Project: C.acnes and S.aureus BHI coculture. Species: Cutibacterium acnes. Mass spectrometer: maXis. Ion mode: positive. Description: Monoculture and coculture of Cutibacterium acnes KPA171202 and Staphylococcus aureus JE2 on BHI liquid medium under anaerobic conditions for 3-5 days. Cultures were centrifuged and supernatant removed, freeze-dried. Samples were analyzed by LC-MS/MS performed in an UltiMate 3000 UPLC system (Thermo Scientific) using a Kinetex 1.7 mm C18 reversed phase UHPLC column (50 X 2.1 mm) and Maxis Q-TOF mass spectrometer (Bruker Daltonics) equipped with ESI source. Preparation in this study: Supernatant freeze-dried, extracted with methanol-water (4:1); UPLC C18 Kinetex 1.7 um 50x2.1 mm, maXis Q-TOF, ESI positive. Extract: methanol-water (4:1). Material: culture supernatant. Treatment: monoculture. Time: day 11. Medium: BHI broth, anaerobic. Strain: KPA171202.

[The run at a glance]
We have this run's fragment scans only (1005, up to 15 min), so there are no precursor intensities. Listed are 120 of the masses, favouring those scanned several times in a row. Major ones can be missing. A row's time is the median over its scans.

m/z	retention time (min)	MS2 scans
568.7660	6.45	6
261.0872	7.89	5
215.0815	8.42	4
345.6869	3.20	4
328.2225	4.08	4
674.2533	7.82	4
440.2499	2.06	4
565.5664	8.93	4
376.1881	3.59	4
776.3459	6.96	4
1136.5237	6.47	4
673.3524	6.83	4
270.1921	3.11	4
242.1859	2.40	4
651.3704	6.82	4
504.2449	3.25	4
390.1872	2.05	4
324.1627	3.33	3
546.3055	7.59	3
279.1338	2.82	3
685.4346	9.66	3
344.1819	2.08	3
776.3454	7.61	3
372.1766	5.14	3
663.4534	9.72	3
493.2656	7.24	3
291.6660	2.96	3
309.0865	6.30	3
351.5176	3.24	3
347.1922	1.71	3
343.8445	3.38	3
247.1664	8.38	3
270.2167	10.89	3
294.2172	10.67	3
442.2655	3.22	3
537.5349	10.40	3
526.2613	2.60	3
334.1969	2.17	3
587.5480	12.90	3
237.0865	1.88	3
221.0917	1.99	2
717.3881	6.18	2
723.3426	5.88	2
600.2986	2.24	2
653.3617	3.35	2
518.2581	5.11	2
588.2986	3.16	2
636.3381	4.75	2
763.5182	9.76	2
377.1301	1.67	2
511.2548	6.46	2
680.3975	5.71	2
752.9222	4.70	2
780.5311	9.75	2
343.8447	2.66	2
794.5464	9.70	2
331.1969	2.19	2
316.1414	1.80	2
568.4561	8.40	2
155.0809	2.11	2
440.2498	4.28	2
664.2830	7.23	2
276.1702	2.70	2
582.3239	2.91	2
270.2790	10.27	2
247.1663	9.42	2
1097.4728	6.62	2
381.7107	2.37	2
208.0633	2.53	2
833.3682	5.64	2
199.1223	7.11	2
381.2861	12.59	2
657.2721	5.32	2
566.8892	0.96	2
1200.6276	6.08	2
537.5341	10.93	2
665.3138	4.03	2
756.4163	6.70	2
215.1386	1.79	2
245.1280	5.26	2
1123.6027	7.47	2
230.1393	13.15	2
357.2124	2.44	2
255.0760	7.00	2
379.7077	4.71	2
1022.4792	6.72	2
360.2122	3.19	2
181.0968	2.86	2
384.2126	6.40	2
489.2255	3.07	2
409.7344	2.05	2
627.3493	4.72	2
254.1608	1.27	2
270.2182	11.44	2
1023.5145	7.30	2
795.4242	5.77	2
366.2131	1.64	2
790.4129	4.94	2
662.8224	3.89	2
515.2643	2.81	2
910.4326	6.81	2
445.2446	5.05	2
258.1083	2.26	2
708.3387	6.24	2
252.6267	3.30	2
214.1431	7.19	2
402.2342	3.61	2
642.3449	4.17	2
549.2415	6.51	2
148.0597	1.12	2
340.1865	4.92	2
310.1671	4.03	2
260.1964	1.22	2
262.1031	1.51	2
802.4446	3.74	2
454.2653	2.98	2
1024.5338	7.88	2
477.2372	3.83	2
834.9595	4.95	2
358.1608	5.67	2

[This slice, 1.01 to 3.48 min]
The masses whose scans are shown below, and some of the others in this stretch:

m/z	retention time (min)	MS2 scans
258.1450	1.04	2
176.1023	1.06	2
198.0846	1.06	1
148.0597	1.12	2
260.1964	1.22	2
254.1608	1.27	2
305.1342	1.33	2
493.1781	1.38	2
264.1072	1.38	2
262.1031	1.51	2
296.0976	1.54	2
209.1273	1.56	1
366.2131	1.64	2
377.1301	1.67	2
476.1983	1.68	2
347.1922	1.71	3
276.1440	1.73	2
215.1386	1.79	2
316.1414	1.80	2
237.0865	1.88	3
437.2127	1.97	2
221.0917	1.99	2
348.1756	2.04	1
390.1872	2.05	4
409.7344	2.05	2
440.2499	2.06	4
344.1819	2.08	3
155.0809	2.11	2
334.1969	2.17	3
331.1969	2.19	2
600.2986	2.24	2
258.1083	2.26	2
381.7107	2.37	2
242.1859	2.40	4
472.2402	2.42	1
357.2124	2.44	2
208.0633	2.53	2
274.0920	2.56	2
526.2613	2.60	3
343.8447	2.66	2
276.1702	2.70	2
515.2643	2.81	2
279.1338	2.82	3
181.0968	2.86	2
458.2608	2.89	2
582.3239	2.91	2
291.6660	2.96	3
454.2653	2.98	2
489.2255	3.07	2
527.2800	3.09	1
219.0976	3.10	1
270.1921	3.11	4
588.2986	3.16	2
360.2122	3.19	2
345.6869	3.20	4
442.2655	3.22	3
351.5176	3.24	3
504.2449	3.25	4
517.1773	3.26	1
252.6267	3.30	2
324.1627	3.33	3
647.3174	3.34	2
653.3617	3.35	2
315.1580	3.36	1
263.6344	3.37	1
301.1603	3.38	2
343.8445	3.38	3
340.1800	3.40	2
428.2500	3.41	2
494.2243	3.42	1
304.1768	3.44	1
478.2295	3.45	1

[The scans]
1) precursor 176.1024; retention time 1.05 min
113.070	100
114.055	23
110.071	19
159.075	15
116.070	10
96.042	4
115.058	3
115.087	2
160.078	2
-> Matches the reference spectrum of Citrulline. Formula C6H13N3O3, ion [M+H]+, structure N=C(O)NCCCC(N)C(=O)O.
Assigned peaks: 113.070 C5H9N2O+ loss of CH5NO2; 114.055 C5H8NO2+ loss of CH6N2O; 115.087 C5H11N2O+ loss of CH3NO2; 116.070 C5H10NO2+ from *CCCC(N)C(=O)O; 159.075 C6H11N2O3+ loss of NH3

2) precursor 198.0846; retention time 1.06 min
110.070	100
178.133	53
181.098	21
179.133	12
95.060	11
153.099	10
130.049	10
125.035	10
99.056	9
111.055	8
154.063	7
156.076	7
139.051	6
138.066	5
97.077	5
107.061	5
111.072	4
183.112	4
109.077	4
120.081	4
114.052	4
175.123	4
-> Appears at about the same time as scan 1, and together they fit one molecule, C6H13N3O3, as [M+H]+ there and [M+Na]+ here. [M+Na]+ of C6H13N3O3, probably Citrulline, NC(=O)NCCCC(N)C(=O)O. This ion alone may not settle the call. (p = 0.87).
Assigned peaks: 95.060 C5H7N2+; 97.077 C5H9N2+ loss of CH4NNaO3; 99.056 C4H7N2O+ loss of C2H6NNaO2; 111.055 C5H7N2O+; 130.049 C5H8NO3+ loss of CH5N2Na; 138.066 C6H8N3O+; 156.076 C6H10N3O2+

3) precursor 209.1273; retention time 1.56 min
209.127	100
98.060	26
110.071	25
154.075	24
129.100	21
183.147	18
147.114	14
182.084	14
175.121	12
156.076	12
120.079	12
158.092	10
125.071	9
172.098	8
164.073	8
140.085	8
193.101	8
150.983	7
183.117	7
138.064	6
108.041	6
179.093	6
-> Small ions: 125.071 C6H9N2O+, 120.079 C8H10N+. Often a marker: 120.079 (phenylalanine immonium); isomers are possible. No confident formula. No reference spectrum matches.

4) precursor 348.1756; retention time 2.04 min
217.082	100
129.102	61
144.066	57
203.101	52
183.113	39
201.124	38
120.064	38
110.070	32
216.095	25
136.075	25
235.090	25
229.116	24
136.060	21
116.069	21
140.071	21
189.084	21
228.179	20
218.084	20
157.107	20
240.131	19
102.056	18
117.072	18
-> Small ions: 136.075 C8H10NO+, 129.102 C6H13N2O+, 110.070 C5H8N3+. Often a marker: 136.075 (tyrosine immonium), 110.070 (histidine immonium); isomers are possible. No confident formula. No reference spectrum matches.

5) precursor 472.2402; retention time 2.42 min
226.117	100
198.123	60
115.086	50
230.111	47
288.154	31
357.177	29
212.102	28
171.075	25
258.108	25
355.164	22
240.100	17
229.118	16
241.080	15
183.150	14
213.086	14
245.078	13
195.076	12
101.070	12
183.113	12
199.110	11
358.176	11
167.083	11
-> Small ions: 171.075 C7H11N2O3+, 115.086 C5H11N2O+, 101.070 C4H9N2O+. No confident formula. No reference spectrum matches.

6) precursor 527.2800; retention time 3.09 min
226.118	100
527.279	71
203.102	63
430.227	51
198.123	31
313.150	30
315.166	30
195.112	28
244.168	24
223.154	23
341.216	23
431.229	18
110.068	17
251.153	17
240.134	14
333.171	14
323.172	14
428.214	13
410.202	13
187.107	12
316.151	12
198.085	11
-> No confident formula. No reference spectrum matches.

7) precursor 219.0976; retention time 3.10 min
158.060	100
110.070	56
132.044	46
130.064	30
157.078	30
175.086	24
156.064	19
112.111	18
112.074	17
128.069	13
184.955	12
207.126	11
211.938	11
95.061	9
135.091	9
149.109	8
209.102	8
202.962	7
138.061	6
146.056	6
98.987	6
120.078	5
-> Small ions: 112.111 C7H14N+. No confident formula. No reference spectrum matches.

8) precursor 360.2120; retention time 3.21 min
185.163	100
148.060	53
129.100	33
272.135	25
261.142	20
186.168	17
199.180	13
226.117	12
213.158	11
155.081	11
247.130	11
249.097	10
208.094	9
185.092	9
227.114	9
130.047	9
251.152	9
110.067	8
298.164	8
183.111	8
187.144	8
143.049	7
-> Likely formula C16H29N3O6 ([M+H]+, ion C16H30N3O6+).

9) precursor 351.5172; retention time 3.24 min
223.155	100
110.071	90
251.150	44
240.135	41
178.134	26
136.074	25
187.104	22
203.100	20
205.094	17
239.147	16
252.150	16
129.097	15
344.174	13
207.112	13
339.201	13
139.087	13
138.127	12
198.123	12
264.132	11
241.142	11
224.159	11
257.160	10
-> Small ions: 139.087 C7H11N2O+, 138.127 C9H16N+, 110.071 C5H8N3+. Often a marker: 110.071 (histidine immonium); isomers are possible. No confident formula. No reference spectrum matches.

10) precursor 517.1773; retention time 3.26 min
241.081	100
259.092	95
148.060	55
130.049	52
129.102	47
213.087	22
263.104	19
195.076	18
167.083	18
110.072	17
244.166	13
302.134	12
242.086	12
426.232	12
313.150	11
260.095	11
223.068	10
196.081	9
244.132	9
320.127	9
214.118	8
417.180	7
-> Best ion formula, uncertain: C20H29N4O12+. (p = 0.68).
Assigned peaks: 129.102 C6H13N2O+; 130.049 C5H8NO3+; 148.060 C5H10NO4+; 195.076 C9H11N2O3+; 214.118 C9H16N3O3+; 241.081 C10H13N2O5+; 244.132 C15H18NO2+; 259.092 C10H15N2O6+; 263.104 C16H13N3O+•; 302.134 C12H20N3O6+; 313.150 C13H21N4O5+

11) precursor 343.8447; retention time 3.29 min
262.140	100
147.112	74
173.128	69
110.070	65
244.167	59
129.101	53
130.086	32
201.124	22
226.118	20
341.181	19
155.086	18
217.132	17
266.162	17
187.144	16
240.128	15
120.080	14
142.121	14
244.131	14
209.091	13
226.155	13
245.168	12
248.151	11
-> Small ions: 130.086 C6H12NO2+, 120.080 C8H10N+, 110.070 C5H8N3+. Often a marker: 110.070 (histidine immonium); isomers are possible. No confident formula. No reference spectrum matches.

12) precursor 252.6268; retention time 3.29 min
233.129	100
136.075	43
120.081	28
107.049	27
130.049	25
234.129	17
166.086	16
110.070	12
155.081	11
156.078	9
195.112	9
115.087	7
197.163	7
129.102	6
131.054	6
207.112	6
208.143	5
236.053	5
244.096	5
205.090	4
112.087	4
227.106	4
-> No confident formula. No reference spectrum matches.

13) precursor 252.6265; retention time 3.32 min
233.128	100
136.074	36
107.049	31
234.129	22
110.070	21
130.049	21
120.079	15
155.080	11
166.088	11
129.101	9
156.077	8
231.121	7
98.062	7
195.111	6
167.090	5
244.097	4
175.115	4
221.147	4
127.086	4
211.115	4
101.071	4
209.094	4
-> No confident formula. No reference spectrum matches.

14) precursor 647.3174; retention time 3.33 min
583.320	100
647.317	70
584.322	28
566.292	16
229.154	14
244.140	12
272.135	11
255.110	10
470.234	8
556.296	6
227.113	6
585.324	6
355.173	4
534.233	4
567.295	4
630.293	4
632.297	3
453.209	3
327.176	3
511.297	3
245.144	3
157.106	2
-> Best ion formula, uncertain: C26H47N8O9S+.

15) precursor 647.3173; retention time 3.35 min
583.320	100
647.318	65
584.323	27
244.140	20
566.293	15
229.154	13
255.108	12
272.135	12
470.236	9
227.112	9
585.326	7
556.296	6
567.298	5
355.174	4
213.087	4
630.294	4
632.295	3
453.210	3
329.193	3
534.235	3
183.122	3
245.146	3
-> Best ion formula, uncertain: C26H47N8O9S+.

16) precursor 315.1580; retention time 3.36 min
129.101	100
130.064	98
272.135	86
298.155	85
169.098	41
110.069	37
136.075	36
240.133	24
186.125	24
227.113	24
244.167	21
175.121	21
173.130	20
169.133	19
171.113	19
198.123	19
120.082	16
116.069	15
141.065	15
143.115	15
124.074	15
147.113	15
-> Small ions: 169.133 C9H17N2O+, 141.065 C6H9N2O2+, 136.075 C8H10NO+, 130.064 C9H8N+. Often a marker: 136.075 (tyrosine immonium), 130.064 (indole methylene); isomers are possible. No confident formula. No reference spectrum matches.

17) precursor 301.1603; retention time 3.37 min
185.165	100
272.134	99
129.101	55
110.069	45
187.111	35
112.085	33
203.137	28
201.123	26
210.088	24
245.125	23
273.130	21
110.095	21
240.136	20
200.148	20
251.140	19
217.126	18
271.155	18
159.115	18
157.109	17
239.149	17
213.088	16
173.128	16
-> Small ions: 159.115 C12H15+. No confident formula. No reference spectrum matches.

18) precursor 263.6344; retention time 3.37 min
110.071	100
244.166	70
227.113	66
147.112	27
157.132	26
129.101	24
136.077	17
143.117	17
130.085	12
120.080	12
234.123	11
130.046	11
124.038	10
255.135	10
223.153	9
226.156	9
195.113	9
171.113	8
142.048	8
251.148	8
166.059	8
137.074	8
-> No confident formula. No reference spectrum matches.

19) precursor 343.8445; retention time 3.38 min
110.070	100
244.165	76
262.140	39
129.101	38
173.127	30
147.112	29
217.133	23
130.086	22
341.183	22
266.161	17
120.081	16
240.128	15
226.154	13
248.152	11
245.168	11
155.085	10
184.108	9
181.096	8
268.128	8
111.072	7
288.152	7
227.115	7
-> Small ions: 130.086 C6H12NO2+, 120.081 C8H10N+, 110.070 C5H8N3+. Often a marker: 120.081 (phenylalanine immonium), 110.070 (histidine immonium); isomers are possible. No confident formula. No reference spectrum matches.

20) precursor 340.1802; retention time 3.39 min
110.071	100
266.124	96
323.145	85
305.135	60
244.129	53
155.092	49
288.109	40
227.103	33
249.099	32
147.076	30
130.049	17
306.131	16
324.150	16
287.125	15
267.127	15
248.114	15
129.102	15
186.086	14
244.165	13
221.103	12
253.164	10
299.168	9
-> Small ions: 155.092 C6H11N4O+, 130.049 C5H8NO3+, 129.102 C6H13N2O+, 110.071 C5H8N3+. Often a marker: 110.071 (histidine immonium); isomers are possible. No confident formula. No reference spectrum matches.

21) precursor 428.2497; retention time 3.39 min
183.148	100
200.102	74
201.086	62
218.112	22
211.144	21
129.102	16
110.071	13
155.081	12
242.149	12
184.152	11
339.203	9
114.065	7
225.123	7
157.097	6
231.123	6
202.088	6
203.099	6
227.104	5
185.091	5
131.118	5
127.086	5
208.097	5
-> [M+H]+ of C19H33N5O6; a weak lead is CCC(C)C(NC(=O)C1CCCN1)C(=O)NC(CCC(N)=O)C(=O)NC(C)C(=O)O or something close to it. (p = 0.51).
Structure candidates for C19H33N5O6 [M+H]+, most likely first: 0.18 CCC(C)C(NC(=O)C1CCCN1)C(=O)NC(CCC(N)=O)C(=O)NC(C)C(=O)O; 0.11 CC(C)CC(NC(=O)C1CCCN1)C(=O)NC(CCC(N)=O)C(=O)NC(C)C(=O)O; 0.71 something else
Assigned peaks: 110.071 C5H8N3+; 114.065 C4H8N3O+; 127.086 C6H11N2O+; 129.102 C6H13N2O+; 131.118 C6H15N2O+; 155.081 C7H11N2O2+; 157.097 C7H13N2O2+; 183.148 C10H19N2O+; 185.091 C8H13N2O3+; 200.102 C8H14N3O3+; 201.086 C8H13N2O4+; 208.097 C11H14NO3+; 211.144 C11H19N2O2+; 218.112 C8H16N3O4+; 225.123 C11H17N2O3+; 231.123 C12H15N4O+; 242.149 C11H20N3O3+ loss of C8H14N2O3

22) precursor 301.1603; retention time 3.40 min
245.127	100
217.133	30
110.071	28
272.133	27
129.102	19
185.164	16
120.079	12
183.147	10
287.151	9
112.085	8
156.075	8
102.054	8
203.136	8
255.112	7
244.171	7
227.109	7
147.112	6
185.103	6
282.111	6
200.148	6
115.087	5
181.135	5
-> Small ions: 147.112 C6H15N2O2+. No confident formula. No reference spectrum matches.

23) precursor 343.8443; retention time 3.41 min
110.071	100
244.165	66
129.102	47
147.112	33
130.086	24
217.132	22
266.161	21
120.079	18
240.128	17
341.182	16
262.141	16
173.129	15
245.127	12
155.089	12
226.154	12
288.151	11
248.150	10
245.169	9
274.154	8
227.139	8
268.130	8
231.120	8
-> Small ions: 130.086 C6H12NO2+, 129.102 C6H13N2O+, 110.071 C5H8N3+. Often a marker: 110.071 (histidine immonium); isomers are possible. No confident formula. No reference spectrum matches.

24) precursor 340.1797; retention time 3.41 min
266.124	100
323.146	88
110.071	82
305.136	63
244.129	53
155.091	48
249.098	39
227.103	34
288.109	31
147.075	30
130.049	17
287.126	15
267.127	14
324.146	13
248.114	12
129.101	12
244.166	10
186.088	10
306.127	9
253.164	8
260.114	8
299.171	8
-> Small ions: 155.091 C6H11N4O+, 130.049 C5H8NO3+, 110.071 C5H8N3+. Often a marker: 110.071 (histidine immonium); isomers are possible. No confident formula. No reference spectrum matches.

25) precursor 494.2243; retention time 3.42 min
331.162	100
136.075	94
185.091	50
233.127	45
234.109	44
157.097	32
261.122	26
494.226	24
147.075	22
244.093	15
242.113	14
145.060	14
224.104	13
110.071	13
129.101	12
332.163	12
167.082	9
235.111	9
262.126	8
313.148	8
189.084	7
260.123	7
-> [M+H]+ of C22H31N5O8; a weak lead is CC(NC(=O)CNC(=O)C(CO)NC(=O)C1CCCN1C(=O)C(N)Cc1ccc(O)cc1)C(=O)O or something close to it. (p = 0.69).
Assigned peaks: 110.071 C5H8N3+; 129.101 C6H13N2O+; 136.075 C8H10NO+; 145.060 C5H9N2O3+; 147.075 C5H11N2O3+; 157.097 C7H13N2O2+; 167.082 C8H11N2O2+; 185.091 C8H13N2O3+; 233.127 C13H17N2O2+; 242.113 C10H16N3O4+; 244.093 C11H16O6+•; 260.123 C10H18N3O5+; 261.122 C14H17N2O3+; 313.148 C13H21N4O5+ loss of C9H11NO3; 494.226 C22H32N5O8+ (precursor)

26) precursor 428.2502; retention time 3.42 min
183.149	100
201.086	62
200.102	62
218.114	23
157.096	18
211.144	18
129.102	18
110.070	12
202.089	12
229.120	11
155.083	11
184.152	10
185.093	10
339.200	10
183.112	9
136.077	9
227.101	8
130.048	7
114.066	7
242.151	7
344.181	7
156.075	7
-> [M+H]+ of C19H33N5O6; a weak lead is CCC(C)C(NC(=O)C1CCCN1)C(=O)NC(CCC(N)=O)C(=O)NC(C)C(=O)O or something close to it. (p = 0.51).
Structure candidates for C19H33N5O6 [M+H]+, most likely first: 0.18 CCC(C)C(NC(=O)C1CCCN1)C(=O)NC(CCC(N)=O)C(=O)NC(C)C(=O)O; 0.11 CC(C)CC(NC(=O)C1CCCN1)C(=O)NC(CCC(N)=O)C(=O)NC(C)C(=O)O; 0.71 something else
Assigned peaks: 110.070 C5H8N3+; 114.066 C4H8N3O+; 129.102 C6H13N2O+; 130.048 C5H8NO3+; 156.075 C6H10N3O2+; 157.096 C7H13N2O2+; 183.112 C9H15N2O2+; 183.149 C10H19N2O+; 200.102 C8H14N3O3+; 201.086 C8H13N2O4+; 211.144 C11H19N2O2+; 227.101 C10H15N2O4+; 229.120 C13H15N3O+•; 339.200 C16H27N4O4+ loss of C3H7NO2; 344.181 C15H26N3O6+ loss of C4H8N2

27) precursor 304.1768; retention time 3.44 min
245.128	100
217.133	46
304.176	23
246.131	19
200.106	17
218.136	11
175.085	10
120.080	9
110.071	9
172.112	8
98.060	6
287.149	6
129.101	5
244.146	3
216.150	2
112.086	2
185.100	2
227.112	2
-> [M+H]+ of C15H21N5O2; probably N=C(N)NCCCC1NC(=O)C(Cc2ccccc2)NC1=O or a near isomer. (p = 0.78).
Assigned peaks: 98.060 C5H8NO+; 110.071 C5H8N3+ loss of C10H14N2O2; 120.080 C8H10N+ loss of C7H12N4O2; 172.112 C12H14N+ loss of C3H8N4O2; 175.085 C10H11N2O+ loss of C5H11N3O; 200.106 C13H14NO+ loss of C2H8N4O; 217.133 C13H17N2O+ loss of C2H5N3O; 245.128 C14H17N2O2+ loss of CH5N3; 287.149 C15H19N4O2+ loss of NH3; 304.176 C15H22N5O2+ (precursor)

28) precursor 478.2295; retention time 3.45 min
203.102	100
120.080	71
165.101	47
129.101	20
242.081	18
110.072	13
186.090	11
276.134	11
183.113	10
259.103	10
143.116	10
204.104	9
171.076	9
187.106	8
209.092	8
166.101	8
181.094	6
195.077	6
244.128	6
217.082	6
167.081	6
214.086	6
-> Likely formula C22H31N5O7 ([M+H]+, ion C22H32N5O7+). (p = 0.90).
Structure candidates for C22H31N5O7 [M+H]+, most likely first: 0.22 NC(=O)CCC(NC(=O)C(N)Cc1ccccc1)C(=O)N1CCCC1C(=O)NC(CO)C(=O)O (in silico); 0.78 something else
Assigned peaks: 110.072 C5H8N3+; 120.080 C8H10N+; 165.101 C9H13N2O+; 167.081 C8H11N2O2+; 171.076 C7H11N2O3+; 186.090 C12H12NO+; 187.106 C8H15N2O3+; 203.102 C8H15N2O4+; 209.092 C10H13N2O3+; 214.086 C13H12NO2+; 242.081 C14H12NO3+; 244.128 C10H18N3O4+; 259.103 C9H15N4O5+; 276.134 C16H20O4+•

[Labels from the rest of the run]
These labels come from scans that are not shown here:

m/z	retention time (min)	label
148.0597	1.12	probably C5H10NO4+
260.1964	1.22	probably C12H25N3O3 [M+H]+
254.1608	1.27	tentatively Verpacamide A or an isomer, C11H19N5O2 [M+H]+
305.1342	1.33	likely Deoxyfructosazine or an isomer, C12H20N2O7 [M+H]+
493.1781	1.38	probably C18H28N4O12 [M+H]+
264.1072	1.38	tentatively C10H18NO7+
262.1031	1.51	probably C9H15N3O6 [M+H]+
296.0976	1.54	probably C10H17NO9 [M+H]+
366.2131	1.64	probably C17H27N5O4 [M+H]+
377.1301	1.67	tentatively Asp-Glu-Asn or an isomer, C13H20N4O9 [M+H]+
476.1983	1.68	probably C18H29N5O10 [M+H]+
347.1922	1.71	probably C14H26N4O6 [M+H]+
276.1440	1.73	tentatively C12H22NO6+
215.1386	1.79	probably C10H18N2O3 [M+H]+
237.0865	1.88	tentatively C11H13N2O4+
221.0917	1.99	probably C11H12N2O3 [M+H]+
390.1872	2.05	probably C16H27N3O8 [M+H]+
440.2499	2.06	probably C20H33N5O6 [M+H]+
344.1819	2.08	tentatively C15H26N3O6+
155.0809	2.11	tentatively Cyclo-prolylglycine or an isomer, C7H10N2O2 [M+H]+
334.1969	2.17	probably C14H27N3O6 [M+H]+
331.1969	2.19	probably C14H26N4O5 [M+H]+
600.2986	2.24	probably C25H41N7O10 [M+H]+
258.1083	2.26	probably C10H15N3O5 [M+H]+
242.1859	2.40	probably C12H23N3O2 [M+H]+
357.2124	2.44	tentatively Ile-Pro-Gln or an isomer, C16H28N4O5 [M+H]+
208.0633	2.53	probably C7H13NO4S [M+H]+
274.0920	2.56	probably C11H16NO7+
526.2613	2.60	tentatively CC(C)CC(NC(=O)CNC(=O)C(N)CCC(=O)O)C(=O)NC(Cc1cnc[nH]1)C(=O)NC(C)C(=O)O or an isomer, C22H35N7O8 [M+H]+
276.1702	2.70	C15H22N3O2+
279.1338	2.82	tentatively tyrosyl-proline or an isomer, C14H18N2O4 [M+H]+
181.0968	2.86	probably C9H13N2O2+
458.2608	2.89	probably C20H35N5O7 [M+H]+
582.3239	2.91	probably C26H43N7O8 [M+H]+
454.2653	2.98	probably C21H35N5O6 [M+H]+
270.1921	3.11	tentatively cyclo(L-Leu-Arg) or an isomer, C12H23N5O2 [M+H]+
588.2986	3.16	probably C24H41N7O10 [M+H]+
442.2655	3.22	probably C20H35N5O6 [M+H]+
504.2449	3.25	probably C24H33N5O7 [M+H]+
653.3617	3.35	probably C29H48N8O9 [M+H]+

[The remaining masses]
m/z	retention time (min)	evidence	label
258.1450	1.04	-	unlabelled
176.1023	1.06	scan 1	putatively Citrulline, C6H13N3O3 [M+H]+
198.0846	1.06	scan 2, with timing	probably [M+Na]+ of the molecule that gives 176.1023 (putatively Citrulline)
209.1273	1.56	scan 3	unlabelled
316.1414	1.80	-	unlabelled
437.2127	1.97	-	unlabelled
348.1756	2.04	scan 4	unlabelled
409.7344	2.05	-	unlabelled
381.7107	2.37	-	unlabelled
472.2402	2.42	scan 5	unlabelled
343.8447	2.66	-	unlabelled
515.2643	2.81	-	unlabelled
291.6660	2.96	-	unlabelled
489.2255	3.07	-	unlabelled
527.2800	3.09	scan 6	unlabelled
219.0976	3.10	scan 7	unlabelled
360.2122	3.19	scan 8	probably C16H29N3O6 [M+H]+
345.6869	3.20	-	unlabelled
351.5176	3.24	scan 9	unlabelled
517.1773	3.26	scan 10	tentatively C20H29N4O12+
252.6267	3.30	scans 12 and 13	unlabelled
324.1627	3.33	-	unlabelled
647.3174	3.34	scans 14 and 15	tentatively C26H47N8O9S+
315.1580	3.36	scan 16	unlabelled
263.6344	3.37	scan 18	unlabelled
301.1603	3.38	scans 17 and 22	unlabelled
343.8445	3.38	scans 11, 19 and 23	unlabelled
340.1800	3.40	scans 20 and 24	unlabelled
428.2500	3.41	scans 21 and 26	tentatively CCC(C)C(NC(=O)C1CCCN1)C(=O)NC(CCC(N)=O)C(=O)NC(C)C(=O)O or an isomer, C19H33N5O6 [M+H]+
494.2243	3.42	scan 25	tentatively CC(NC(=O)CNC(=O)C(CO)NC(=O)C1CCCN1C(=O)C(N)Cc1ccc(O)cc1)C(=O)O or an isomer, C22H31N5O8 [M+H]+
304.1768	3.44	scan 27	likely N=C(N)NCCCC1NC(=O)C(Cc2ccccc2)NC1=O or an isomer, C15H21N5O2 [M+H]+
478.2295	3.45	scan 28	probably C22H31N5O7 [M+H]+

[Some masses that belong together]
- At 1.06 min, 2 masses probably come from one molecule, putatively Citrulline (C6H13N3O3): 176.1023 [M+H]+ and 198.0846 [M+Na]+.